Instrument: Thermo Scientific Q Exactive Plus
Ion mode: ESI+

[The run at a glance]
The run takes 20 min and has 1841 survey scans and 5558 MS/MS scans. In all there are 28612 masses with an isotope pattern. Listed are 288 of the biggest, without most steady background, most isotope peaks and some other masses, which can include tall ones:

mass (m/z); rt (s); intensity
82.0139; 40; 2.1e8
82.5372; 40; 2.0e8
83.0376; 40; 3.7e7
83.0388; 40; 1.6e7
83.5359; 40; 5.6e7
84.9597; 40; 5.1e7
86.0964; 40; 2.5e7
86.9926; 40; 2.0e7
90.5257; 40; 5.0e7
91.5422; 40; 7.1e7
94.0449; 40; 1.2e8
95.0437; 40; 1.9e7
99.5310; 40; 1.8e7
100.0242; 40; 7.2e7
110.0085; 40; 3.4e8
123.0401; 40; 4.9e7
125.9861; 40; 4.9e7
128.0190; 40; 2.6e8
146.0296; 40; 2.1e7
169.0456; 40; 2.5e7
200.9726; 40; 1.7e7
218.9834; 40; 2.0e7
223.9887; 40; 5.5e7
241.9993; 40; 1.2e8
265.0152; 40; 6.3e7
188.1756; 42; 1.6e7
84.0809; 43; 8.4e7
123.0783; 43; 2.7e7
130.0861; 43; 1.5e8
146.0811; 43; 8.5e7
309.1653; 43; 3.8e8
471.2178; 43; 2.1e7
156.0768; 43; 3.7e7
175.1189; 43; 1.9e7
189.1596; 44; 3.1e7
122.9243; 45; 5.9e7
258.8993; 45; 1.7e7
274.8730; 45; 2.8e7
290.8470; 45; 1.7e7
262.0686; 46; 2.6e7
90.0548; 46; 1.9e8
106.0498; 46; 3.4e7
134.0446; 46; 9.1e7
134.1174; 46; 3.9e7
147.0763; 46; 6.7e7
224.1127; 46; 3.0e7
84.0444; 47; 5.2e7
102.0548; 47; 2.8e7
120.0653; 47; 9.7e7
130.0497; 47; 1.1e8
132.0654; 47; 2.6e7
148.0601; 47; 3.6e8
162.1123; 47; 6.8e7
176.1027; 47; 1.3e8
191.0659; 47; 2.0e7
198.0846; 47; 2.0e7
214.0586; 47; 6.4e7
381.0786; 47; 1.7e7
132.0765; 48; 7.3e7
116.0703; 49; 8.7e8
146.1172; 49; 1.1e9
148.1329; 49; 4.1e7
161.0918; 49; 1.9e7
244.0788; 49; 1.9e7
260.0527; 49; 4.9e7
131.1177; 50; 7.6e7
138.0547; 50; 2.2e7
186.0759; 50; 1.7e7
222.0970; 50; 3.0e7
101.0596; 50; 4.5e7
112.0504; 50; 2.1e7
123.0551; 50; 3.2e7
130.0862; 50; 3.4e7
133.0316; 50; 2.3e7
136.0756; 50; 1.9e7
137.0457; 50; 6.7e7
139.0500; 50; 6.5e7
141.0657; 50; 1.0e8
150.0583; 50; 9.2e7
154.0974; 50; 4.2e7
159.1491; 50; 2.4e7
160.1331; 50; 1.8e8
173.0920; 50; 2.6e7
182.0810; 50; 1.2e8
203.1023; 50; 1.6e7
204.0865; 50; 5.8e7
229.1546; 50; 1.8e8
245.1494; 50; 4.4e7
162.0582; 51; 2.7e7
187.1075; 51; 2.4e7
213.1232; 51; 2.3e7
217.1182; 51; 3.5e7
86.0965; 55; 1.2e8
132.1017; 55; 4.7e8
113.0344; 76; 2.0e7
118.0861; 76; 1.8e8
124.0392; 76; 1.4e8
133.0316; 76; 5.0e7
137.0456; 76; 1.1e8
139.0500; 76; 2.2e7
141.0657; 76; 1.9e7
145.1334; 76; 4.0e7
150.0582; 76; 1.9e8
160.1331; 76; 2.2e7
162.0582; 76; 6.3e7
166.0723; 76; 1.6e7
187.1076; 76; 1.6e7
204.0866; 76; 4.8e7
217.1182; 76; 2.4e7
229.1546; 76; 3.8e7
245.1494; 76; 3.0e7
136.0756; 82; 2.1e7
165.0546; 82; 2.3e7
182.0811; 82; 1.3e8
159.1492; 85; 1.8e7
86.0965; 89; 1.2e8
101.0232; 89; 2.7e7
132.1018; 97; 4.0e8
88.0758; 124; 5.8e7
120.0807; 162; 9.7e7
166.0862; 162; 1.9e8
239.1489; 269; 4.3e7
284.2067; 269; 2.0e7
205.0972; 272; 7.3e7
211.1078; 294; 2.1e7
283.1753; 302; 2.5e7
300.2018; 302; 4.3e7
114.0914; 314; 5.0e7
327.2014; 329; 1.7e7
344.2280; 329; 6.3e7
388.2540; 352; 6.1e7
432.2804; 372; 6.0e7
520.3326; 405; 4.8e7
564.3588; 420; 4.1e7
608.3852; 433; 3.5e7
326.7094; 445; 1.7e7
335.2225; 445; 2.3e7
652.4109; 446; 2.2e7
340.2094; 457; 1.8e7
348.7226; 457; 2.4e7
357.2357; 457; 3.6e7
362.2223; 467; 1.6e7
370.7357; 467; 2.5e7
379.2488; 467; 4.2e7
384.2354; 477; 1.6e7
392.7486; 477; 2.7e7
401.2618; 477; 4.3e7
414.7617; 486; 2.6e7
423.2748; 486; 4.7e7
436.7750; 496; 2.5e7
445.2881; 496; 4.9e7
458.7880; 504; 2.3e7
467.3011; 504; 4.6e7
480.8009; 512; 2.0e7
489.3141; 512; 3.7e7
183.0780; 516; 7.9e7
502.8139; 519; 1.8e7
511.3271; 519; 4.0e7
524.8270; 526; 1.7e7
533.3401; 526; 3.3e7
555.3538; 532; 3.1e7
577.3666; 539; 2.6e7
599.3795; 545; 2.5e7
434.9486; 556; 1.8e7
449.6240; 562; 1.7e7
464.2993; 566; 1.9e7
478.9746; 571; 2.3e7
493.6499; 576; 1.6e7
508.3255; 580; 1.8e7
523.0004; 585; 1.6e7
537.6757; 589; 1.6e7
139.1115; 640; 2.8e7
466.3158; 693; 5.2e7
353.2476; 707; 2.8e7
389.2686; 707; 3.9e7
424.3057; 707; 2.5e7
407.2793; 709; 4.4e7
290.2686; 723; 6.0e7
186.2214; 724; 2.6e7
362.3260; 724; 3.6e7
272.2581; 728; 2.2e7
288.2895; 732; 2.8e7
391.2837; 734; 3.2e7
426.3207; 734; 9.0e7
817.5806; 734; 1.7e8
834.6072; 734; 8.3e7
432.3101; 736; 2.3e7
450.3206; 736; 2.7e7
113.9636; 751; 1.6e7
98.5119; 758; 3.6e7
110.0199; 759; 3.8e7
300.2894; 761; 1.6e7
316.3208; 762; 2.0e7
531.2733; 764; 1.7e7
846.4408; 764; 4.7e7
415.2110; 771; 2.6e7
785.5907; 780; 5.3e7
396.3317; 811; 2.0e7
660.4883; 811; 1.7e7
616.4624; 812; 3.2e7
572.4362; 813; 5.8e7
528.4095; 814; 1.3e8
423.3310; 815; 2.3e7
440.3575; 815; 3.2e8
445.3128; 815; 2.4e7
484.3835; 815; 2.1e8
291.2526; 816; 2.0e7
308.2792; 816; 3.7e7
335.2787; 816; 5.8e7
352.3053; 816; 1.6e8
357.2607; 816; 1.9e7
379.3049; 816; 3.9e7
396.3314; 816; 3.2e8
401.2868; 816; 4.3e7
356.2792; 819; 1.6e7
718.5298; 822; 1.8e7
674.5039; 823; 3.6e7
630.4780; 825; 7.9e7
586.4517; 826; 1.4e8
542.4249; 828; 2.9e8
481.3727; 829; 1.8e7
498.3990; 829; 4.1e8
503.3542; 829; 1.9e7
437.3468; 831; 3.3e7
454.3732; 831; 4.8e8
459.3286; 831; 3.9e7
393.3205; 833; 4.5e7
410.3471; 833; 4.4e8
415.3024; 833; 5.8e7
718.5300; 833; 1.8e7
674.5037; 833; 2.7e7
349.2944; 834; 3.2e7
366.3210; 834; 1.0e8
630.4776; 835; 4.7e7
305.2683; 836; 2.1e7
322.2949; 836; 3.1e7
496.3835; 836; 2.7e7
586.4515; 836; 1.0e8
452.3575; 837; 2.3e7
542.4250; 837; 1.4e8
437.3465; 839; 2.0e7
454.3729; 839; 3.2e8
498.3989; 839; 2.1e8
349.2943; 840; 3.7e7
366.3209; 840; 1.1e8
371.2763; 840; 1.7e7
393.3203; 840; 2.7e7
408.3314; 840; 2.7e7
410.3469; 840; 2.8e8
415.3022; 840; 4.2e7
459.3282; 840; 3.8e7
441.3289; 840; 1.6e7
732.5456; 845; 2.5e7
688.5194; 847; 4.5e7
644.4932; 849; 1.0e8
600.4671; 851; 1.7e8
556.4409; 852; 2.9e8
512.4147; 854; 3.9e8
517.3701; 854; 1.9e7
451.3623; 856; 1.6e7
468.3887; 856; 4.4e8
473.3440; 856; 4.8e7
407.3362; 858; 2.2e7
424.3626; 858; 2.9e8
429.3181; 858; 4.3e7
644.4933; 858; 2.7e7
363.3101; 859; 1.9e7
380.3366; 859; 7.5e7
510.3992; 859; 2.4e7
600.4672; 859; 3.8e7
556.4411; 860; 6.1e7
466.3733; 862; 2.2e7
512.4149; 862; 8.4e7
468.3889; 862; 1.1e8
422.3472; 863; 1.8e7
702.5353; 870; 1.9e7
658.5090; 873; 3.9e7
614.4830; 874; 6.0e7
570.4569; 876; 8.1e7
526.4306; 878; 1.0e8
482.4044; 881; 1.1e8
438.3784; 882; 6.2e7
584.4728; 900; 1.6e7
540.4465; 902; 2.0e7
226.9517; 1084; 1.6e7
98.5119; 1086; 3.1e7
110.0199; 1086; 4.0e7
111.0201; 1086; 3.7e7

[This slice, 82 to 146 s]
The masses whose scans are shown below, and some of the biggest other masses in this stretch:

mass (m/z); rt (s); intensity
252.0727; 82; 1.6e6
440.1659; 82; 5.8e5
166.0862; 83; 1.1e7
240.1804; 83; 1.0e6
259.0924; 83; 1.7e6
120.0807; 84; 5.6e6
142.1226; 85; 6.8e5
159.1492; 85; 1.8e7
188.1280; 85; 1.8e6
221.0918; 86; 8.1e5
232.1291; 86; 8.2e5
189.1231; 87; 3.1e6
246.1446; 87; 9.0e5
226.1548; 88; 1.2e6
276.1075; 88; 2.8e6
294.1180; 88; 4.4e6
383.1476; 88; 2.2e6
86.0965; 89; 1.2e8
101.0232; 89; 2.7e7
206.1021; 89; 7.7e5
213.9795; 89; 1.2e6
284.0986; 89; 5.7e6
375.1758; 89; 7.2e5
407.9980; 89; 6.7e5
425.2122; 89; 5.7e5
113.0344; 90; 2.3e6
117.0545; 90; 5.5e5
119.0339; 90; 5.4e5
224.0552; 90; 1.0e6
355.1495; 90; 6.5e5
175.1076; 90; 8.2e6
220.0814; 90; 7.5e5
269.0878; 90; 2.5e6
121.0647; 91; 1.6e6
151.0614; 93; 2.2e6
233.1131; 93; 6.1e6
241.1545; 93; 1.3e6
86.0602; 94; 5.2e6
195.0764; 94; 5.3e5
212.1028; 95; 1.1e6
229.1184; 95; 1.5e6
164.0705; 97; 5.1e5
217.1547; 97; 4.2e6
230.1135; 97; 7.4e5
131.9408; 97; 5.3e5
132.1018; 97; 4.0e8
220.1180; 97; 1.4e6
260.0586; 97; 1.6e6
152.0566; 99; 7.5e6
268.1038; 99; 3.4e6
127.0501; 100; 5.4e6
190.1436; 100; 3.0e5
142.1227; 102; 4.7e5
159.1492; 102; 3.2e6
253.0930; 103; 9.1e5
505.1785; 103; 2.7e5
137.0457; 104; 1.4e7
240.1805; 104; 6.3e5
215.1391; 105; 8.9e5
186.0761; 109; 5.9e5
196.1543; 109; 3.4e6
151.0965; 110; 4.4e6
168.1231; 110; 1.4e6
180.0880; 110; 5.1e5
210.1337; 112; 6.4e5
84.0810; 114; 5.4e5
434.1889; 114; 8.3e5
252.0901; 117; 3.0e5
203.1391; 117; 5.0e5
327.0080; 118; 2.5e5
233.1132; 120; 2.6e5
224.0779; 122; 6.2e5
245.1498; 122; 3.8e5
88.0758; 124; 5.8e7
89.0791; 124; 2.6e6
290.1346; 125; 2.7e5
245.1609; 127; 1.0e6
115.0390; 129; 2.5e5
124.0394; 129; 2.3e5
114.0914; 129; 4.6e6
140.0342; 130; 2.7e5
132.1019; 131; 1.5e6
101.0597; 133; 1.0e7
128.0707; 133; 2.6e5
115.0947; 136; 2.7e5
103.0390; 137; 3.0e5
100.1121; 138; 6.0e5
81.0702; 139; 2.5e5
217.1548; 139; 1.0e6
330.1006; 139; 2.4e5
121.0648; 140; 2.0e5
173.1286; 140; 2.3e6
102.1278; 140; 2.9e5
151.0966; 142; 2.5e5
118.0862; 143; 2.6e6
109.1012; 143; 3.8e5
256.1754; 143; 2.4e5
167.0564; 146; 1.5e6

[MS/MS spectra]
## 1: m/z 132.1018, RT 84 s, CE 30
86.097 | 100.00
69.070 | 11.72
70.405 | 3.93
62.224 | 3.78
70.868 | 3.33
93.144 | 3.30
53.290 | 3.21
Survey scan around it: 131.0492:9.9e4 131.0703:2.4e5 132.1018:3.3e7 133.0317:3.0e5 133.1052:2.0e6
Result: [M+H]+ of C6H13NO2; a weak lead is Isoleucine, CCC(C)C(N)C(=O)O or something close to it.
Peaks:
  69.070: C5H9+ (loss of CH5NO2)
  86.097: C5H12N+ (loss of CH2O2)

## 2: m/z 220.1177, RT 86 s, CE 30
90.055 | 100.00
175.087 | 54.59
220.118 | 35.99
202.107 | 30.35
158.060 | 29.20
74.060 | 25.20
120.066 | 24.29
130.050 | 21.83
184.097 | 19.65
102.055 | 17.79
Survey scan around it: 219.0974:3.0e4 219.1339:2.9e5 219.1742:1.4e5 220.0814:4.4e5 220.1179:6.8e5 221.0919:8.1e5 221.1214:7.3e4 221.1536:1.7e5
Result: [M+H]+ of C9H17NO5, probably pantothenic acid, CC(C)(CO)C(O)C(=O)NCCC(=O)O.
Peaks:
  74.060: C3H8NO+
  90.055: C3H8NO2+
  102.055: C4H8NO2+
  120.066: C4H10NO3+
  130.050: C5H8NO3+ (loss of C4H10O2)
  184.097: C9H14NO3+ (loss of 2 H2O)
  202.107: C9H16NO4+ (loss of H2O)
  220.118: C9H18NO5+ (precursor)
Chance of each structure for C9H17NO5 [M+H]+:
  pantothenic acid, CC(C)(CO)C(O)C(=O)NCCC(=O)O, p=90%
  not listed, p=10%

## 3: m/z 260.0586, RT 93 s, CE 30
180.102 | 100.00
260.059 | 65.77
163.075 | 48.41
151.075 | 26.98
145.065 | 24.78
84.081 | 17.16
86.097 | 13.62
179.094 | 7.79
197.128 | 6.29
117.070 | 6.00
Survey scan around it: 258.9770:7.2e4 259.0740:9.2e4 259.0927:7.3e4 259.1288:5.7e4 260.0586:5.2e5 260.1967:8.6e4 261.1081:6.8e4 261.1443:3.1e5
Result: Likely formula C10H13NO5S ([M+H]+, ion C10H14NO5S+).
Peaks:
  84.081: C5H10N+
  117.070: C9H9+
  151.075: C9H11O2+
  163.075: C10H11O2+ (loss of H3NO3S)
  180.102: C10H14NO2+ (loss of SO3)
  260.059: C10H14NO5S+ (precursor)
Chance of each structure for C10H13NO5S [M+H]+:
  CC1NCCc2cc(OS(=O)(=O)O)c(O)cc21 (in silico), p=9%
  CC1NCCc2cc(O)c(OS(=O)(=O)O)cc21 (in silico), p=7%
  not listed, p=84%

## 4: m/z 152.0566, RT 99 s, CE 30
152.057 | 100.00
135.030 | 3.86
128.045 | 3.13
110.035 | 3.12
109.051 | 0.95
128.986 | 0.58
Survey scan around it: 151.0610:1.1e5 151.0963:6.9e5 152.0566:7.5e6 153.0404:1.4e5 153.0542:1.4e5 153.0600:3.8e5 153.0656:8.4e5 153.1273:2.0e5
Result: Composition C5H6N5O+; not identified further.
Peaks:
  109.051: C4H5N4+ (loss of HNCO)
  110.035: C4H4N3O+ (loss of CH2N2)
  135.030: C5H3N4O+ (loss of NH3)
  152.057: C5H6N5O+ (precursor)

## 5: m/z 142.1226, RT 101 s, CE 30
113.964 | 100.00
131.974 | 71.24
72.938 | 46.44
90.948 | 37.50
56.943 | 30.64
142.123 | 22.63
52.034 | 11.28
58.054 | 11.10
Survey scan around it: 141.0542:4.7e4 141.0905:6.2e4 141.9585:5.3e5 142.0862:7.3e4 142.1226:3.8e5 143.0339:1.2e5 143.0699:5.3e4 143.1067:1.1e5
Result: Reads as inorganic or metal-containing ion. The spectrum may be mixed.

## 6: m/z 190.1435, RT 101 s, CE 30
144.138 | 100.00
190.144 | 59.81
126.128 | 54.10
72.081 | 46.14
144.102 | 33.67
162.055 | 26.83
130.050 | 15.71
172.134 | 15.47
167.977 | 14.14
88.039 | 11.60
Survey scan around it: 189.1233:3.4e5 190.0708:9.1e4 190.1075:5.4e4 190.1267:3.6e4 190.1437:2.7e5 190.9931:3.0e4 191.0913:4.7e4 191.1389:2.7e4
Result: Composition C9H20NO3+; not identified further.
Peaks:
  72.081: C4H10N+
  88.039: C3H6NO2+
  126.128: C8H16N+ (loss of CH2O2 + H2O)
  144.102: C7H14NO2+ (loss of C2H6O)
  144.138: C8H18NO+ (loss of CH2O2)
  172.134: C9H18NO2+ (loss of H2O)
  190.144: C9H20NO3+ (precursor)

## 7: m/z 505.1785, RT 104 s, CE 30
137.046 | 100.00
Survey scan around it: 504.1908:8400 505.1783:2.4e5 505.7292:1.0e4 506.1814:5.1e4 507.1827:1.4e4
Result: Composition C20H25N8O8+; not identified further.
Peaks:
  137.046: C5H5N4O+

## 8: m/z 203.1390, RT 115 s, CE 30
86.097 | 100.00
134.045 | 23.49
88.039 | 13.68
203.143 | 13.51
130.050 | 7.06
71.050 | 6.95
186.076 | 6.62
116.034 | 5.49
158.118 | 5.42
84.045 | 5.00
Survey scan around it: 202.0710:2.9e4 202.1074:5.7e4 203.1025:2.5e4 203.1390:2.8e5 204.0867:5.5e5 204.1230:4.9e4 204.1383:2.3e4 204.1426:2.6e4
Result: Likely formula C9H18N2O3 ([M+H]+, ion C9H19N2O3+).
Peaks:
  71.050: C4H7O+
  84.045: C4H6NO+
  86.097: C5H12N+
  88.039: C3H6NO2+
  116.034: C4H6NO3+ (loss of C5H13N)
  130.050: C5H8NO3+ (loss of C4H11N)
  158.118: C8H16NO2+ (loss of CH3NO)

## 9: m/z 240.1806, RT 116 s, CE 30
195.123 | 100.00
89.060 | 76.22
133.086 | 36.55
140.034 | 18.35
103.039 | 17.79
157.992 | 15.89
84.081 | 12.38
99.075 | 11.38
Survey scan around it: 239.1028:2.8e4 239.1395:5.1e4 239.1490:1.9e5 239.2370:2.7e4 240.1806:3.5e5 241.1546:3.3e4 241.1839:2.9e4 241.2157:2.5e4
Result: Likely formula C10H22O5 ([M+NH4]+, ion C10H26NO5+).
Peaks:
  89.060: C4H9O2+
  103.039: C4H7O3+
  195.123: C8H19O5+ (loss of C2H7N)
Chance of each structure for C10H22O5 [M+NH4]+:
  3,6,9,12-Tetraoxatetradecan-1-ol, CCOCCOCCOCCOCCO, p=51%
  not listed, p=49%

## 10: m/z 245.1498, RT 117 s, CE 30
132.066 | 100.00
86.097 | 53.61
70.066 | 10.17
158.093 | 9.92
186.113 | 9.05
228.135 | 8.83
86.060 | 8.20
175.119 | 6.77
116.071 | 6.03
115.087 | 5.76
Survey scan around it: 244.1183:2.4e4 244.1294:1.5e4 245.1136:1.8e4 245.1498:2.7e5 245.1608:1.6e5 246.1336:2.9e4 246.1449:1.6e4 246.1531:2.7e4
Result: [M+H]+ of C11H20N2O4; a weak lead is CC(C)CC(N)C(=O)N1CC(O)CC1C(=O)O or something close to it.
Peaks:
  70.066: C4H8N+
  86.060: C4H8NO+
  86.097: C5H12N+
  115.087: C5H11N2O+
  116.071: C5H10NO2+
  132.066: C5H10NO3+
  186.113: C9H16NO3+ (loss of C2H5NO)

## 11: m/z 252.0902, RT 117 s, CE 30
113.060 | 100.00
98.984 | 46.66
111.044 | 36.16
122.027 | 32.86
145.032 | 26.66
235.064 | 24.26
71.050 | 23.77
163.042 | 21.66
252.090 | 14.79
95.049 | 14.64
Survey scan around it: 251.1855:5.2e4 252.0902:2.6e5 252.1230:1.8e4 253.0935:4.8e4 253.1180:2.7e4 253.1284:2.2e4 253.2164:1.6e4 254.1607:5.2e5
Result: Tentative composition C9H18NO5S+.
Peaks:
  71.050: C4H7O+
  95.049: C6H7O+
  111.044: C6H7O2+
  113.060: C6H9O2+
  122.027: C3H8NO2S+
  145.032: C6H9O2S+
  163.042: C6H11O3S+ (loss of C3H7NO2)
  235.064: C9H15O5S+ (loss of NH3)
  252.090: C9H18NO5S+ (precursor)

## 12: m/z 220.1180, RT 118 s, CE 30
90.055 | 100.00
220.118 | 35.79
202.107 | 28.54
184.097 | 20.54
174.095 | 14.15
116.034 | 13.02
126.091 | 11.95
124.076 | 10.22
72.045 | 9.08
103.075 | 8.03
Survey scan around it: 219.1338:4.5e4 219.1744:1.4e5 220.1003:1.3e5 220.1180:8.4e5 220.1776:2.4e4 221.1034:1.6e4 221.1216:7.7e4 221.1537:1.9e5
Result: pantothenic acid, C9H17NO5, [M+H]+, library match (level 2). SMILES CC(C)(CO)C(O)C(=O)NCCC(=O)O.
Peaks:
  72.045: C3H6NO+
  90.055: C3H8NO2+
  103.075: C5H11O2+
  116.034: C4H6NO3+
  124.076: C7H10NO+
  184.097: C9H14NO3+ (loss of 2 H2O)
  202.107: C9H16NO4+ (loss of H2O)
  220.118: C9H18NO5+ (precursor)

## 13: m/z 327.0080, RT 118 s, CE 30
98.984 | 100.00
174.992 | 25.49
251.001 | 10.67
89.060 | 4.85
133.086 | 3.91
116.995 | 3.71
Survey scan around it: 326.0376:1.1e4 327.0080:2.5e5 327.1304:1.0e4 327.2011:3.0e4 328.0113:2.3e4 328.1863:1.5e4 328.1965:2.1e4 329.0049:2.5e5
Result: Tentative composition C9H19Cl3O4P+.
Chance of each structure for C9H18Cl3O4P [M+H]+:
  Tris(2-chloropropyl) phosphate, CC(Cl)COP(=O)(OCC(C)Cl)OCC(C)Cl, p=19%
  Tris(1-chloro-2-propyl)phosphate, CC(CCl)OP(=O)(OC(C)CCl)OC(C)CCl, p=17%
  bis(1-chloropropan-2-yl) 2-chloropropyl phosphate, CC(Cl)COP(=O)(OC(C)CCl)OC(C)CCl, p=6%
  1-chloropropan-2-yl bis(2-chloropropyl) phosphate, CC(Cl)COP(=O)(OCC(C)Cl)OC(C)CCl, p=4%
  Tris(3-chloropropyl) phosphate, O=P(OCCCCl)(OCCCCl)OCCCCl, p=4%
  not listed, p=50%

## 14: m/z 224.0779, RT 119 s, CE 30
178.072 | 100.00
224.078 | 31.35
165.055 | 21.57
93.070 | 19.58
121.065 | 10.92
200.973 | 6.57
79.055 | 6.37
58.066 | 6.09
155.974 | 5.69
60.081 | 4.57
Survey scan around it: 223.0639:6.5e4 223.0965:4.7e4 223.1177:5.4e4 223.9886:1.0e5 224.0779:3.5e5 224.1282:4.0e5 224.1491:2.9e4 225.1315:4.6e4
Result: Likely formula C8H9N5O3 ([M+H]+, ion C8H10N5O3+).
Peaks:
  178.072: C7H8N5O+ (loss of CH2O2)
  224.078: C8H10N5O3+ (precursor)
Chance of each structure for C8H9N5O3 [M+H]+:
  2-[(6-oxo-1,7-dihydropurin-2-yl)amino]propanoic acid, CC(Nc1nc2nc[nH]c2c(=O)[nH]1)C(=O)O, p=49%
  N2-Carboxyethyl-guanine, O=C(O)CCNc1nc2nc[nH]c2c(=O)[nH]1, p=8%
  not listed, p=43%

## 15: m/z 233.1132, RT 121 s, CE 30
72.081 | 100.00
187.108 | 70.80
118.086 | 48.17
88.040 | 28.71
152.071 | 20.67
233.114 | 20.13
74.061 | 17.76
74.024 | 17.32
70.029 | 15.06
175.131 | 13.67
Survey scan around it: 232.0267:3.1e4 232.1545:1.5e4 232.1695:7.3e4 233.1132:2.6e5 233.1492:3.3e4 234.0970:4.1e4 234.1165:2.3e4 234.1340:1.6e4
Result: Formula C9H16N2O5, ion [M+H]+. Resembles Aspartyl-Valine (CC(C)C(NC(=O)C(N)CC(=O)O)C(=O)O) but not peak for peak; possibly an isomer.
Peaks:
  70.029: C3H4NO+
  72.081: C4H10N+
  74.024: C2H4NO2+
  118.086: C5H12NO2+
  187.108: C8H15N2O3+ (loss of CH2O2)
  233.114: C9H17N2O5+ (precursor)

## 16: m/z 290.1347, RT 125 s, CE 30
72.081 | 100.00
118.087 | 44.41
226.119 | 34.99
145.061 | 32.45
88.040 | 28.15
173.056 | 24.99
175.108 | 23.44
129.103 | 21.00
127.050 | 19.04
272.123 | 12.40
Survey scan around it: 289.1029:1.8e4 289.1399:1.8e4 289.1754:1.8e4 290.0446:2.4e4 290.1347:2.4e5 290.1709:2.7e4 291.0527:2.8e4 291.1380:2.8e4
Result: Likely formula C11H19N3O6 ([M+H]+, ion C11H20N3O6+). Class: Polypeptides.
Peaks:
  72.081: C4H10N+
  88.040: C3H6NO2+
  118.087: C5H12NO2+
  127.050: C5H7N2O2+
  129.103: C6H13N2O+
  145.061: C5H9N2O3+
  173.056: C6H9N2O4+
  175.108: C7H15N2O3+
  226.119: C10H16N3O3+ (loss of CH2O2 + H2O)
  272.123: C11H18N3O5+ (loss of H2O)
Chance of each structure for C11H19N3O6 [M+H]+:
  Asp-Gly-Val, CC(C)C(NC(=O)CNC(=O)C(N)CC(=O)O)C(=O)O, p=43%
  not listed, p=57%

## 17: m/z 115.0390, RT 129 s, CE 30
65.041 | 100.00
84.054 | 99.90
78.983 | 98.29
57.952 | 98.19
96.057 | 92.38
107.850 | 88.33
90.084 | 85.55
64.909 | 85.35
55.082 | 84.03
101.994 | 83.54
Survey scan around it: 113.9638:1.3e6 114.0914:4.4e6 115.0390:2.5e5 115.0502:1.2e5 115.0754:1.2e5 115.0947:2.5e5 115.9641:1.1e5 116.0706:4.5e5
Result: Tentative composition C5H7O3+. This ion alone may not settle the call. Some main peaks are unassigned, so the spectrum may be mixed. The spectrum may be mixed.

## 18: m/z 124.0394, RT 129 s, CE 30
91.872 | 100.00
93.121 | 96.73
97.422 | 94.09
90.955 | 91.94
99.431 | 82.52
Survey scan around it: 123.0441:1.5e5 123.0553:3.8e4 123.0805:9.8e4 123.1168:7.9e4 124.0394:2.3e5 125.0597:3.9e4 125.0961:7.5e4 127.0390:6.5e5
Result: Tentative composition C6H6NO2+. Some main peaks are unassigned, so the spectrum may be mixed.

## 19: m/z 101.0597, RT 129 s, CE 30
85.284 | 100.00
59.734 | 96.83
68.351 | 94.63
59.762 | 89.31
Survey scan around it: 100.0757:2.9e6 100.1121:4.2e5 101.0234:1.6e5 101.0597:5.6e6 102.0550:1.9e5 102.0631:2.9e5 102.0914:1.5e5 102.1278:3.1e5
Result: Tentative composition C5H9O2+. This scan alone may not settle the call. Some main peaks are unassigned, so the spectrum may be mixed.

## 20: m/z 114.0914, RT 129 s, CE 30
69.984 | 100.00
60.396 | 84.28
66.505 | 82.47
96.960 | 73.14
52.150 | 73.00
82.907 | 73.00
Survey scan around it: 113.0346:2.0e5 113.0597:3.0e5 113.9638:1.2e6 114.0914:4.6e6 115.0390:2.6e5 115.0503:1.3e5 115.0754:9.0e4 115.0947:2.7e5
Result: Tentative composition C6H12NO+. Some main peaks are unassigned, so the spectrum may be mixed.

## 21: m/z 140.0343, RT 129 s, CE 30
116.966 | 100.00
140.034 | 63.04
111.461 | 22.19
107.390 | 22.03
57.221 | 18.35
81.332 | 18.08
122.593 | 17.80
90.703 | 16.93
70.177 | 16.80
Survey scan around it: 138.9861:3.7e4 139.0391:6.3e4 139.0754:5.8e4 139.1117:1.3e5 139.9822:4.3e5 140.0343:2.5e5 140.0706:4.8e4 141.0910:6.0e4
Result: Composition C6H6NO3+; not identified further. Possibly formed in the source. Some main peaks are unassigned, so the spectrum may be mixed. The spectrum may be mixed.

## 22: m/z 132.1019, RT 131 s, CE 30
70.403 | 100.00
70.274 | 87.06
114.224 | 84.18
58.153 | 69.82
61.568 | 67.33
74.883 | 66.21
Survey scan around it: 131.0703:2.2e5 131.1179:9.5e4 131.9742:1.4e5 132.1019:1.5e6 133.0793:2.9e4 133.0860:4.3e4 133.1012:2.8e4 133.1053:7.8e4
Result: Composition C6H14NO2+; not identified further. This scan alone may not settle the call. Some main peaks are unassigned, so the spectrum may be mixed.

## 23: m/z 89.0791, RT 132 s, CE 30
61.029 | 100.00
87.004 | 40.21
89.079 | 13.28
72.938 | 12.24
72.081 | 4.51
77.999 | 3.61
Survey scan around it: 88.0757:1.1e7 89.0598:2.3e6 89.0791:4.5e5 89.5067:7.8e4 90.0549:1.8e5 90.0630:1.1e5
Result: Tentative composition C4H10NO+. The selected precursor is its M+1 isotope peak. The spectrum may be mixed.

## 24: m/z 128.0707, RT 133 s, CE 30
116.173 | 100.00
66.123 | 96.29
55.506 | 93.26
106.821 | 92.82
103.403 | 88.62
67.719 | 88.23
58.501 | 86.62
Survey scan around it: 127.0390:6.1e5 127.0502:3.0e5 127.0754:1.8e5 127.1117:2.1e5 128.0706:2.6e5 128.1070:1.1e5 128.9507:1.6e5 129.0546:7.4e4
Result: Tentative composition C6H10NO2+. This ion alone may not settle the call. Some main peaks are unassigned, so the spectrum may be mixed.

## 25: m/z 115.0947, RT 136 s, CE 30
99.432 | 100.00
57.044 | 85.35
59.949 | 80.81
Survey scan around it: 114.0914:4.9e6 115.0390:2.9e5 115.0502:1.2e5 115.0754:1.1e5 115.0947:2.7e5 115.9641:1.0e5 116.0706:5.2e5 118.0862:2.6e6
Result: Tentative composition C6H12NO+. The selected precursor is its M+1 isotope peak. The spectrum may be mixed.

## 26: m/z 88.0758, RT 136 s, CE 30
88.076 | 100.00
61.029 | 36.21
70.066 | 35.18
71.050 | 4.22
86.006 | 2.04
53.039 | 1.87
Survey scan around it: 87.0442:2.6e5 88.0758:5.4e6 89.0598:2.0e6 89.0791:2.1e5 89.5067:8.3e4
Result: Likely formula C4H9NO ([M+H]+, ion C4H10NO+).
Peaks:
  53.039: C4H5+ (loss of H2O + NH3)
  70.066: C4H8N+ (loss of H2O)
  71.050: C4H7O+ (loss of NH3)
  88.076: C4H10NO+ (precursor)
Chance of each structure for C4H9NO [M+H]+:
  1-ethylaziridin-2-ol, CCN1CC1O, p=3%
  1-(ethylamino)ethenol, C=C(O)NCC, p=3%
  2-methylazetidin-2-ol, CC1(O)CCN1, p=3%
  2-aminobut-3-en-2-ol, C=CC(C)(N)O, p=3%
  not listed, p=88%

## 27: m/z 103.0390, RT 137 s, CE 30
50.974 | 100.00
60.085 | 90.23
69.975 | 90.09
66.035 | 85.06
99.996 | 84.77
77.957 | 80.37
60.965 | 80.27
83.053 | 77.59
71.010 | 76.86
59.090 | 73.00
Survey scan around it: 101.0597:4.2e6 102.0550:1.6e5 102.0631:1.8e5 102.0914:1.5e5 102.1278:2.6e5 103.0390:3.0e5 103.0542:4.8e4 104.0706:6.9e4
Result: Tentative composition C4H7O3+. Some main peaks are unassigned, so the spectrum may be mixed.

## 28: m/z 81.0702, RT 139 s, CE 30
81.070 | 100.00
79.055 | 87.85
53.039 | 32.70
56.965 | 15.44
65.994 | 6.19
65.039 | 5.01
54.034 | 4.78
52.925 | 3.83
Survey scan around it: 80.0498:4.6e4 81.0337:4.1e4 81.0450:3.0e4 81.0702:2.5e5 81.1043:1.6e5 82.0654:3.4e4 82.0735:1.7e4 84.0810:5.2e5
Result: Tentative composition C6H9+. The spectrum may be mixed.

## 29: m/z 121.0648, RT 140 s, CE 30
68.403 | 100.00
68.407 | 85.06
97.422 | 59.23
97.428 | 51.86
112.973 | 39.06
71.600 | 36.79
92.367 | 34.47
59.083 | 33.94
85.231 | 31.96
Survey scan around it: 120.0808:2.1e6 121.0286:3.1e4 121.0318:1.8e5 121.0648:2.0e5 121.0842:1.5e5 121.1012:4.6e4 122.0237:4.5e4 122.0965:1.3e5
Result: Tentative composition C8H9O+. Possibly formed in the source. Some main peaks are unassigned, so the spectrum may be mixed. The spectrum may be mixed.

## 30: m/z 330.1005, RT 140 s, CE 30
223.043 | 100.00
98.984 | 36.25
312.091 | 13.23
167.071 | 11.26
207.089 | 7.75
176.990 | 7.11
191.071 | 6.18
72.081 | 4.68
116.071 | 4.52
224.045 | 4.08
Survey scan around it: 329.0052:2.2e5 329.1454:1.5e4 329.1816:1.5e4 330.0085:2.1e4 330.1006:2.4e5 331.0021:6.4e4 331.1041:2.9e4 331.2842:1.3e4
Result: Precursor loses H2O to 312.091. Low-mass fragments fit 167.071 C9H11O3+. No confident formula. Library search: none.

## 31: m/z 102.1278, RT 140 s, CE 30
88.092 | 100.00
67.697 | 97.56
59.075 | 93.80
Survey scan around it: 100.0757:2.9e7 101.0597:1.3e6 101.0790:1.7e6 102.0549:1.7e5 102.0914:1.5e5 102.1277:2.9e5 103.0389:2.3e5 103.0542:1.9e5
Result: Tentative composition C6H16N+. This scan alone may not settle the call. Some main peaks are unassigned, so the spectrum may be mixed. The spectrum may be mixed.

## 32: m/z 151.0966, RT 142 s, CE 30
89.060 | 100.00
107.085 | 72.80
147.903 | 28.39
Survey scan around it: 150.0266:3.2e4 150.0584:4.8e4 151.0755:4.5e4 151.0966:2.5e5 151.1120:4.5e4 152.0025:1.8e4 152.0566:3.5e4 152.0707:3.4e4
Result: Likely formula C6H14O4 ([M+H]+, ion C6H15O4+).

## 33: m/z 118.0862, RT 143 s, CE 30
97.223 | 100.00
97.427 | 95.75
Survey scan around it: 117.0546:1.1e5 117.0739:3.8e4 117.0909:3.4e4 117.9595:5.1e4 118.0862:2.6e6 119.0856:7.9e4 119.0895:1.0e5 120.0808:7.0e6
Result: Tentative composition C5H12NO2+. This scan alone may not settle the call. Some main peaks are unassigned, so the spectrum may be mixed.

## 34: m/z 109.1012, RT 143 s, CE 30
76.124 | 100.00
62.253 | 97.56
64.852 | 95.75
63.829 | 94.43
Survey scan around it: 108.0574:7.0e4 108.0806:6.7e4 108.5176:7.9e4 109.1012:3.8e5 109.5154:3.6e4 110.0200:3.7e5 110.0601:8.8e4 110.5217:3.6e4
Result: Composition C8H13+; not identified further. Possibly formed in the source. Some main peaks are unassigned, so the spectrum may be mixed.

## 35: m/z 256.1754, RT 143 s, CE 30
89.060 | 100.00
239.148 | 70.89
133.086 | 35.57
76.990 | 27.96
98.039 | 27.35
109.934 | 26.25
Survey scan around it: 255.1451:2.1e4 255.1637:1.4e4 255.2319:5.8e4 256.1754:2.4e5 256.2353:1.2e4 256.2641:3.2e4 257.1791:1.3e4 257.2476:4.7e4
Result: [M+NH4]+ of C10H22O6, probably pentaethylene glycol, OCCOCCOCCOCCOCCO. Class: Organooxygen compounds.
Peaks:
  89.060: C4H9O2+
  239.148: C10H23O6+ (loss of NH3)
Chance of each structure for C10H22O6 [M+NH4]+:
  pentaethylene glycol, OCCOCCOCCOCCOCCO, p=87%
  not listed, p=13%

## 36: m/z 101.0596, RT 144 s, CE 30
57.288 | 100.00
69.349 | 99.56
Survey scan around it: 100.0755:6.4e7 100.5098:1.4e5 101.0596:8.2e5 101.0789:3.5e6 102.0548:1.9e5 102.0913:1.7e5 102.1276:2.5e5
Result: Tentative composition C5H9O2+. This ion alone may not settle the call. Some main peaks are unassigned, so the spectrum may be mixed. The spectrum may be mixed.

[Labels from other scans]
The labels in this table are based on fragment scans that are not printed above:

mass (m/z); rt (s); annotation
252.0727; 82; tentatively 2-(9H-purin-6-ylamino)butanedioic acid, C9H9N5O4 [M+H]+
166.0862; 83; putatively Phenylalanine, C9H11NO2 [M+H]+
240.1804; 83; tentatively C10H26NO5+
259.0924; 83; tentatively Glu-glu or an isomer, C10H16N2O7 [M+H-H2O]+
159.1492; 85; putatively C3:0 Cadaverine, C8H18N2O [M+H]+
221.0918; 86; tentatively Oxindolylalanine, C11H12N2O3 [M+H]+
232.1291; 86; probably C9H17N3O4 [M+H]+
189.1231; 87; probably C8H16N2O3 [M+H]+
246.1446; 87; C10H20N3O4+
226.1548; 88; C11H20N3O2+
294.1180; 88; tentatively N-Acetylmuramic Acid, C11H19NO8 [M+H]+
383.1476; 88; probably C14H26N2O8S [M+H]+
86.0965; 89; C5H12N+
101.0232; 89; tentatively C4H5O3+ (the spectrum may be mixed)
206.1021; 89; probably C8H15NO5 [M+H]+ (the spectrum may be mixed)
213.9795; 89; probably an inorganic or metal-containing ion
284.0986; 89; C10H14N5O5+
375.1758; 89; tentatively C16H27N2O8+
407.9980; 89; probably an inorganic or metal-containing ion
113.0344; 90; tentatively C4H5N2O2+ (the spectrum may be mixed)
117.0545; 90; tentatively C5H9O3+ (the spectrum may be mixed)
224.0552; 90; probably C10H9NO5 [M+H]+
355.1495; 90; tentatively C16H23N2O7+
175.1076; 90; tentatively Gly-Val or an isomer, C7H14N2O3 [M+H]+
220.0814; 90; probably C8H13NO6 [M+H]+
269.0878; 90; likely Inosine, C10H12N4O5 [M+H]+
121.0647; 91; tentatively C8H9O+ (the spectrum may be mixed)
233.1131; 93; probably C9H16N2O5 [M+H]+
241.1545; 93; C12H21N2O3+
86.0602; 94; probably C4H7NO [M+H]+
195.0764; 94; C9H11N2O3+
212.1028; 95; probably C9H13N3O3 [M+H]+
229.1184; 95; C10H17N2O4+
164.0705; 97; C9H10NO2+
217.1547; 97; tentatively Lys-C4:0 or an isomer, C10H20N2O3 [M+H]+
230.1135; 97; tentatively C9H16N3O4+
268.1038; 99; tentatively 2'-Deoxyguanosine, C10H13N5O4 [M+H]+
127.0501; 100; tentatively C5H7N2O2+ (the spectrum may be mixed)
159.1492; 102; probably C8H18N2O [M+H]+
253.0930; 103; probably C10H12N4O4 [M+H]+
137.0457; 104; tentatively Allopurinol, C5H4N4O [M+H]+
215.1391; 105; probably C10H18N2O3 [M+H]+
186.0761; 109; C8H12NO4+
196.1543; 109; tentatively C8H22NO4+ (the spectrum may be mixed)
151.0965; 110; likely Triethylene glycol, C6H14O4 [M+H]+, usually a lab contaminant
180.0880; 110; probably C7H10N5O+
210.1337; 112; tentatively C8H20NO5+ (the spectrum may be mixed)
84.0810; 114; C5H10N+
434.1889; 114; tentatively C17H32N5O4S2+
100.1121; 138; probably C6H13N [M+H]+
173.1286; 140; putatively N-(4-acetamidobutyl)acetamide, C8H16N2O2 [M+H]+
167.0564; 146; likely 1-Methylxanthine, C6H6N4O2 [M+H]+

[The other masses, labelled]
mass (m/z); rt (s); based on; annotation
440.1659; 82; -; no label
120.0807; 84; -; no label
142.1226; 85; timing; probably [M+H-NH3]+ of the molecule that gives 159.1492 (putatively C3:0 Cadaverine)
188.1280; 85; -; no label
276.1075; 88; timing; probably [M+H-H2O]+ of the molecule that gives 294.1180 (tentatively N-Acetylmuramic Acid)
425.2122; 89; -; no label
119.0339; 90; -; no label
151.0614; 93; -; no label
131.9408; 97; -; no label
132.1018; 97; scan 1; tentatively Isoleucine or an isomer, C6H13NO2 [M+H]+
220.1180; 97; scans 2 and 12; likely pantothenic acid, C9H17NO5 [M+H]+
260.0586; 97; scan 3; probably C10H13NO5S [M+H]+
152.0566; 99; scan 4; C5H6N5O+
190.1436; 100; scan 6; C9H20NO3+
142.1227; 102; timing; probably [M+H-NH3]+ of the molecule that gives 159.1492 (C8H18N2O)
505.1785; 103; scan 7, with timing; probably [2M+H]+ of the molecule that gives 253.0930 (C10H12N4O4)
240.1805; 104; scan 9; probably C10H22O5 [M+NH4]+
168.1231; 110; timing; probably [M+NH4]+ of the molecule that gives 151.0965 (likely Triethylene glycol), usually a lab contaminant
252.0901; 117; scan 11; tentatively C9H18NO5S+
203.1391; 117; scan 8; probably C9H18N2O3 [M+H]+
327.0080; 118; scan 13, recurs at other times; tentatively C9H19Cl3O4P+ (perhaps background, or a peak's tail)
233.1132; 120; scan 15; tentatively Aspartyl-Valine or an isomer, C9H16N2O5 [M+H]+
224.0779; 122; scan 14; probably C8H9N5O3 [M+H]+
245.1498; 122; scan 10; tentatively CC(C)CC(N)C(=O)N1CC(O)CC1C(=O)O or an isomer, C11H20N2O4 [M+H]+
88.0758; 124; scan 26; probably C4H9NO [M+H]+
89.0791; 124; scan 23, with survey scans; probably an isotope peak of 88.0758
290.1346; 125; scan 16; probably C11H19N3O6 [M+H]+
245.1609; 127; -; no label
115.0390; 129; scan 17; tentatively C5H7O3+ (the spectrum may be mixed)
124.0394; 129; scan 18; tentatively C6H6NO2+ (the spectrum may be mixed)
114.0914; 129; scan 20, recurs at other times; tentatively C6H12NO+ (the spectrum may be mixed) (perhaps background, or a peak's tail)
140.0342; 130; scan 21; probably C6H6NO3+ (the spectrum may be mixed)
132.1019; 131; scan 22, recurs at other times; probably C6H14NO2+ (the spectrum may be mixed) (perhaps background, or a peak's tail)
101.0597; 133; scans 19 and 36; tentatively C5H9O2+ (the spectrum may be mixed)
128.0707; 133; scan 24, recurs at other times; tentatively C6H10NO2+ (the spectrum may be mixed) (perhaps background, or a peak's tail)
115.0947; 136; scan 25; perhaps an isotope peak of C6H12NO+
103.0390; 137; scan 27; tentatively C4H7O3+ (the spectrum may be mixed)
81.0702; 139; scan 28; tentatively C6H9+ (the spectrum may be mixed)
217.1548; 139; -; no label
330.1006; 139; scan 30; no label
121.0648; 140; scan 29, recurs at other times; tentatively C8H9O+ (the spectrum may be mixed) (perhaps background, or a peak's tail)
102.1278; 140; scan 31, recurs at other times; tentatively C6H16N+ (the spectrum may be mixed) (perhaps background, or a peak's tail)
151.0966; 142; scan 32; probably C6H14O4 [M+H]+
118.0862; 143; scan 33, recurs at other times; tentatively C5H12NO2+ (the spectrum may be mixed) (perhaps background, or a peak's tail)
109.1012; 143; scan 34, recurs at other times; probably C8H13+ (the spectrum may be mixed) (perhaps background, or a peak's tail)
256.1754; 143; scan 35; likely pentaethylene glycol, C10H22O6 [M+NH4]+, usually a lab contaminant

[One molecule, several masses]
- At 85 s, 2 masses probably come from one molecule, putatively C3:0 Cadaverine (C8H18N2O): 159.1492 [M+H]+ and 142.1226 [M+H-NH3]+.
- At 88 s, 2 masses probably come from one molecule, tentatively N-Acetylmuramic Acid (C11H19NO8): 294.1180 [M+H]+ and 276.1075 [M+H-H2O]+.
- At 102 s, 2 masses probably come from one molecule, C8H18N2O: 159.1492 [M+H]+ and 142.1227 [M+H-NH3]+.
- At 103 s, 2 masses probably come from one molecule, C10H12N4O4: 253.0930 [M+H]+ and 505.1785 [2M+H]+.
- At 110 s, 2 masses probably come from one molecule, likely Triethylene glycol (C6H14O4), usually a lab contaminant: 151.0965 [M+H]+ and 168.1231 [M+NH4]+.